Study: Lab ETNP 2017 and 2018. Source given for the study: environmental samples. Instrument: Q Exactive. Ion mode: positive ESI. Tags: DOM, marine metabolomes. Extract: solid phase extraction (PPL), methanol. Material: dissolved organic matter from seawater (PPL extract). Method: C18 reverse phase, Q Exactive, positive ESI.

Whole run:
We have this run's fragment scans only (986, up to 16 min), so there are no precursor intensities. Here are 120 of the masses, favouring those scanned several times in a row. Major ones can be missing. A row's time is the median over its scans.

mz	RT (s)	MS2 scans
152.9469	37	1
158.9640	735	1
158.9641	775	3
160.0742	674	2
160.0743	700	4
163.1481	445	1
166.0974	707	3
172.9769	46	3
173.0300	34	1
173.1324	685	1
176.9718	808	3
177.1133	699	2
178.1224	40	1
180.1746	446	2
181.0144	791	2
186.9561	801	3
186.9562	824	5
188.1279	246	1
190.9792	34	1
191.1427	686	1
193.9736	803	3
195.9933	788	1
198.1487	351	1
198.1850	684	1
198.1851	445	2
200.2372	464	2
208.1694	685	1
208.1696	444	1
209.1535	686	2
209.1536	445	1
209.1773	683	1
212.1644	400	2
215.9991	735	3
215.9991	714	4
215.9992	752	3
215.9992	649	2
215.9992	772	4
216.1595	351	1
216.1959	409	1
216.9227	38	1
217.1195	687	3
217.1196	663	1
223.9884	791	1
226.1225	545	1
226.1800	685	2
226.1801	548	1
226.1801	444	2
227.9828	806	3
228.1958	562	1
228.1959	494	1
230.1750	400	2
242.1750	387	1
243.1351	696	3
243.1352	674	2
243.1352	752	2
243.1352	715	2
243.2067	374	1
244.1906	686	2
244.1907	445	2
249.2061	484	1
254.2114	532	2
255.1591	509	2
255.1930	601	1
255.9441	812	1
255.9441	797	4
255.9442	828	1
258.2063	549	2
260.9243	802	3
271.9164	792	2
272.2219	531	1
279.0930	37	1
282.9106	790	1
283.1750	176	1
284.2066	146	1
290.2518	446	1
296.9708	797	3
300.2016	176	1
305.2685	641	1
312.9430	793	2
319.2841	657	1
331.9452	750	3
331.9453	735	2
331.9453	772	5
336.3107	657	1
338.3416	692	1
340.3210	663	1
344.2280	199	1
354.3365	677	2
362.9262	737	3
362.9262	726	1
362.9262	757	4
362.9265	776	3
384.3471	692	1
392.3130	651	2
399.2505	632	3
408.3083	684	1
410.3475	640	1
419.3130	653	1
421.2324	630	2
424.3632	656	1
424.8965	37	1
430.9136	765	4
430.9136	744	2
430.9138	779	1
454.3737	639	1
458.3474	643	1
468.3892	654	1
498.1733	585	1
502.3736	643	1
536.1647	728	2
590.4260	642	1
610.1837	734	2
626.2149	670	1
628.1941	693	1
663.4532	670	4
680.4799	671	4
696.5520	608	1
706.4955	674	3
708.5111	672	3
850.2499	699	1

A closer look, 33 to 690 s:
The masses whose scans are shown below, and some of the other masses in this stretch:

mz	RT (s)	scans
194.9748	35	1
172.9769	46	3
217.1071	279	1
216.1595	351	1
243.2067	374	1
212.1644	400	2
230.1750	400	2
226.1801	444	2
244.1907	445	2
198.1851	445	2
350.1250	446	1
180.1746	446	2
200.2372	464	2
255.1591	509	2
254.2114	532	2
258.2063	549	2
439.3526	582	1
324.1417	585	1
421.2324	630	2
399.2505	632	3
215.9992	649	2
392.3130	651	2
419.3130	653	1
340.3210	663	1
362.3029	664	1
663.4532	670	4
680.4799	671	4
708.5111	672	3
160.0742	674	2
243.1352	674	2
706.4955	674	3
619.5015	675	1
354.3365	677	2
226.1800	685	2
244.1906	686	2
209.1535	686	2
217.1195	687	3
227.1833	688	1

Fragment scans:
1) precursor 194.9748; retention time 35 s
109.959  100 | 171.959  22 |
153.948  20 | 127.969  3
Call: Reads as inorganic or metal-containing ion. Estimated probability 0.80.

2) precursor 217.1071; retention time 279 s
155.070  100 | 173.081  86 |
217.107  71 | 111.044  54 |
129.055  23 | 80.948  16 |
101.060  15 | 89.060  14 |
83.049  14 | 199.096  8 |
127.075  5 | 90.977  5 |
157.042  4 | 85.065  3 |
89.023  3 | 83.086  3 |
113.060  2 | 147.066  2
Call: Ion formula C10H17O5+; adduct and structure open. Estimated probability 0.99.
Peak assignments: 83.049 C5H7O+; 89.060 C4H9O2+; 101.060 C5H9O2+; 111.044 C6H7O2+; 127.075 C7H11O2+; 129.055 C6H9O3+; 155.070 C8H11O3+; 173.081 C8H13O4+; 199.096 C10H15O4+; 217.107 C10H17O5+ precursor

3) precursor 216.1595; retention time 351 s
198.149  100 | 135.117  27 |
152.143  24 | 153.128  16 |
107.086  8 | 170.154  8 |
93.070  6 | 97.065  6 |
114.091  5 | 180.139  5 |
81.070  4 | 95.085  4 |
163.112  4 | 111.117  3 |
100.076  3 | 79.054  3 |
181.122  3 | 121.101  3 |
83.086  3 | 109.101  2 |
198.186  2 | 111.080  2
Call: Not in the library, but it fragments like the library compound (CCCC(C)CC(CN)CC(=O)O) offset by +27.9949 = +CO. 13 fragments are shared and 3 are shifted. So [M+H]+ of C11H21NO3. The formula is firmer than the structure.
Peak assignments: 79.054 C6H7+; 81.070 C6H9+; 83.086 C6H11+; 93.070 C7H9+; 95.085 C7H11+; 97.065 C6H9O+; 100.076 C5H10NO+; 107.086 C8H11+; 109.101 C8H13+; 111.080 C7H11O+; 111.117 C8H15+; 135.117 C10H15+; 152.143 C10H18N+; 153.128 C10H17O+; 163.112 C11H15O+; 170.154 C10H20NO+; 180.139 C11H18NO+; 181.122 C11H17O2+; 198.149 C11H20NO2+

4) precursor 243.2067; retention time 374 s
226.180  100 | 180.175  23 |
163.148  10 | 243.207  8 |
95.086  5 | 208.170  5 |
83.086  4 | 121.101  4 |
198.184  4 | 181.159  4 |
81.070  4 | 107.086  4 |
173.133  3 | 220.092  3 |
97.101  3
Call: Likely formula C13H26N2O2 ([M+H]+, ion C13H27N2O2+). Estimated probability 0.90.
Peak assignments: 83.086 C6H11+; 95.086 C7H11+; 121.101 C9H13+; 163.148 C12H19+; 180.175 C12H22N+; 181.159 C12H21O+; 198.184 C12H24NO+; 208.170 C13H22NO+; 226.180 C13H24NO2+; 243.207 C13H27N2O2+ precursor
Possible structures for C13H26N2O2 [M+H]+ (probability): 0.39 tridecanediamide, NC(=O)CCCCCCCCCCCC(N)=O; 0.61 not listed

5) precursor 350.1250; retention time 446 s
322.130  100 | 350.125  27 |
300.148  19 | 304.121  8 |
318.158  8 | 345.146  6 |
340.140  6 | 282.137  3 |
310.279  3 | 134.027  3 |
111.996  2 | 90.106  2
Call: Reads as metal adduct ion. Estimated probability 0.58.

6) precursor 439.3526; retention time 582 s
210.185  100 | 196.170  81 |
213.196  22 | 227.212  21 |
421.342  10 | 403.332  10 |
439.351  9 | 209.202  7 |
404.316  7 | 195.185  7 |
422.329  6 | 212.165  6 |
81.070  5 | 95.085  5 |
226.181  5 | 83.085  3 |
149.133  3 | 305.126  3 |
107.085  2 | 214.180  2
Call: Ion formula C25H47N2O4+; adduct and structure open. Estimated probability 0.94.
Peak assignments: 81.070 C6H9+; 95.085 C7H11+; 195.185 C12H23N2+; 196.170 C12H22NO+; 209.202 C13H25N2+; 210.185 C13H24NO+; 212.165 C12H22NO2+; 213.196 C12H25N2O+; 226.181 C13H24NO2+; 227.212 C13H27N2O+; 403.332 C25H43N2O2+; 404.316 C25H42NO3+; 421.342 C25H45N2O3+; 439.351 C25H47N2O4+ precursor

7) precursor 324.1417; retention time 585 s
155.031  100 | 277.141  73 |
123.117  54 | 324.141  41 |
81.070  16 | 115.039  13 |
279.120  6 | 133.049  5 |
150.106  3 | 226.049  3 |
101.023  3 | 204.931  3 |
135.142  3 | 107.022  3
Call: Likely formula C14H23NO6 ([M+Na]+, ion C14H23NNaO6+). Estimated probability 0.96. Likely class: Fatty Acyls.
Peak assignments: 81.070 C6H9+; 115.039 C5H7O3+; 123.117 C9H15+; 133.049 C5H9O4+; 155.031 C5H8NaO4+; 279.120 C13H20NaO5+; 324.141 C14H23NNaO6+ precursor

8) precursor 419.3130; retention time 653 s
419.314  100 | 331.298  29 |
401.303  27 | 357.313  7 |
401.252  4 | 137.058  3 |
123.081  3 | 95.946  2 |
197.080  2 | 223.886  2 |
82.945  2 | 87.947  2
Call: Likely formula C24H44O4 ([M+Na]+, ion C24H44NaO4+). Estimated probability 0.96.
Peak assignments: 123.081 C8H11O+; 137.058 C6H10NaO2+; 331.298 C21H40NaO+; 357.313 C23H42NaO+; 401.303 C24H42NaO3+; 419.314 C24H44NaO4+ precursor

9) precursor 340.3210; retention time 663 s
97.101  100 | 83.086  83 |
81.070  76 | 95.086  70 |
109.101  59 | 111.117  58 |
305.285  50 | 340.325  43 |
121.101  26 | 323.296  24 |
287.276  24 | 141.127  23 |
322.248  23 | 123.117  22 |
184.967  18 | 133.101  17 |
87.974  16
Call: Ion formula C21H42NO2+; adduct and structure open. Estimated probability 0.99.
Peak assignments: 81.070 C6H9+; 83.086 C6H11+; 95.086 C7H11+; 97.101 C7H13+; 109.101 C8H13+; 111.117 C8H15+; 121.101 C9H13+; 123.117 C9H15+; 133.101 C10H13+; 141.127 C9H17O+; 323.296 C21H39O2+; 340.325 C21H42NO2+ precursor

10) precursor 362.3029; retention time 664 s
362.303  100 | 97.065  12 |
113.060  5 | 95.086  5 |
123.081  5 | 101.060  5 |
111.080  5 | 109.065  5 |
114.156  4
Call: Ion formula C21H41NNaO2+; adduct and structure open. This ion alone may not settle the call. Estimated probability 0.97.
Peak assignments: 95.086 C7H11+; 97.065 C6H9O+; 101.060 C5H9O2+; 109.065 C7H9O+; 111.080 C7H11O+; 113.060 C6H9O2+; 123.081 C8H11O+; 362.303 C21H41NNaO2+ precursor

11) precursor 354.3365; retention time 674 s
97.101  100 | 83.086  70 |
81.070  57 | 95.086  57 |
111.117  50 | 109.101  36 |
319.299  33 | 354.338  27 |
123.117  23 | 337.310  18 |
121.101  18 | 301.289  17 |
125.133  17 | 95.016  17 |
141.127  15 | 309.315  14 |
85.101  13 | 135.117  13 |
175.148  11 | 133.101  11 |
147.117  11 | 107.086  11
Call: Ion formula C22H44NO2+; adduct and structure open. Estimated probability 0.96.
Peak assignments: 81.070 C6H9+; 83.086 C6H11+; 85.101 C6H13+; 95.086 C7H11+; 97.101 C7H13+; 107.086 C8H11+; 109.101 C8H13+; 111.117 C8H15+; 121.101 C9H13+; 123.117 C9H15+; 125.133 C9H17+; 133.101 C10H13+; 135.117 C10H15+; 141.127 C9H17O+; 147.117 C11H15+; 175.148 C13H19+; 301.289 C22H37+; 309.315 C21H41O+; 319.299 C22H39O+; 337.310 C22H41O2+; 354.338 C22H44NO2+ precursor

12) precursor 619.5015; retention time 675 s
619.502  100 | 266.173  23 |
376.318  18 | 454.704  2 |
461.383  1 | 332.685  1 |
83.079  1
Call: Best ion formula, uncertain: C35H68N2NaO5+. This ion alone may not settle the call. Estimated probability 0.84.
Peak assignments: 266.173 C13H25NNaO3+; 376.318 C22H43NNaO2+; 619.502 C35H68N2NaO5+ precursor

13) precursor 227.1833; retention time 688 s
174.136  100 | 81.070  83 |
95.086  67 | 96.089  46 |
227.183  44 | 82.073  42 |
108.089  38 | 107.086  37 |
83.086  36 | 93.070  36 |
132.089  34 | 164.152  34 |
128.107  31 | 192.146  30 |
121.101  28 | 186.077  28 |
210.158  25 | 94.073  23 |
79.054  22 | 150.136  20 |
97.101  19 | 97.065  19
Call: Ion formula C13H24NO2+; adduct and structure open. What was isolated is the M+1 isotope of that ion.

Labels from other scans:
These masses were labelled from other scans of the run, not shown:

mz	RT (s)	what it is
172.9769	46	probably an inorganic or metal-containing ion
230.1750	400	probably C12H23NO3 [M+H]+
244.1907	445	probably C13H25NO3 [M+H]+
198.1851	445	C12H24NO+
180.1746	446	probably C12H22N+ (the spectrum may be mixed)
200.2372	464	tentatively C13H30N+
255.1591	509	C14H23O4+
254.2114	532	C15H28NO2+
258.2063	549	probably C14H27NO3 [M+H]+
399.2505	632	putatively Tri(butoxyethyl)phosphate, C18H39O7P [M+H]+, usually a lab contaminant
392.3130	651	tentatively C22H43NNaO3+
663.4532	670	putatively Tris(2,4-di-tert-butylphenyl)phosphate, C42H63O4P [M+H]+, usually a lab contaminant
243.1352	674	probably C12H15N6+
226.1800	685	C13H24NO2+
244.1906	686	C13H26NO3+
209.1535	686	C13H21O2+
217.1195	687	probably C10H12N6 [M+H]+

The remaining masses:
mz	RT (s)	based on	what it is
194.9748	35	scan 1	probably an inorganic or metal-containing ion
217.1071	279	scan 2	C10H17O5+
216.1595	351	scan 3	probably C11H21NO3 [M+H]+
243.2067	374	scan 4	probably C13H26N2O2 [M+H]+
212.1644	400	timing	probably [M+H-H2O]+ of the molecule that gives 230.1750 (C12H23NO3)
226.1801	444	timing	probably [M+H-H2O]+ of the molecule that gives 244.1907 (C13H25NO3)
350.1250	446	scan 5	probably a metal adduct ion
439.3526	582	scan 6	C25H47N2O4+
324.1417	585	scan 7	probably C14H23NO6 [M+Na]+
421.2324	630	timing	probably [M+Na]+ of the molecule that gives 399.2505 (putatively Tri(butoxyethyl)phosphate), usually a lab contaminant
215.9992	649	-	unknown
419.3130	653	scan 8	probably C24H44O4 [M+Na]+
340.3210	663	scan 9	C21H42NO2+
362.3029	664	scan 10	probably C21H41NNaO2+
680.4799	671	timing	probably [M+NH4]+ of the molecule that gives 663.4532 (putatively Tris(2,4-di-tert-butylphenyl)phosphate), usually a lab contaminant
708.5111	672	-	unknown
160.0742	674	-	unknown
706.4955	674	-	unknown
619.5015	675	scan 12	tentatively C35H68N2NaO5+
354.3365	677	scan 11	C22H44NO2+
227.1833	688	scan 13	perhaps an isotope peak of C13H24NO2+

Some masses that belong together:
- At 400 s, 2 masses probably come from one molecule, C12H23NO3: 230.1750 [M+H]+ and 212.1644 [M+H-H2O]+.
- At 445 s, 2 masses probably come from one molecule, C13H25NO3: 244.1907 [M+H]+ and 226.1801 [M+H-H2O]+.
- At 632 s, 2 masses probably come from one molecule, putatively Tri(butoxyethyl)phosphate (C18H39O7P), usually a lab contaminant: 399.2505 [M+H]+ and 421.2324 [M+Na]+.
- At 670 s, 2 masses probably come from one molecule, putatively Tris(2,4-di-tert-butylphenyl)phosphate (C42H63O4P), usually a lab contaminant: 663.4532 [M+H]+ and 680.4799 [M+NH4]+.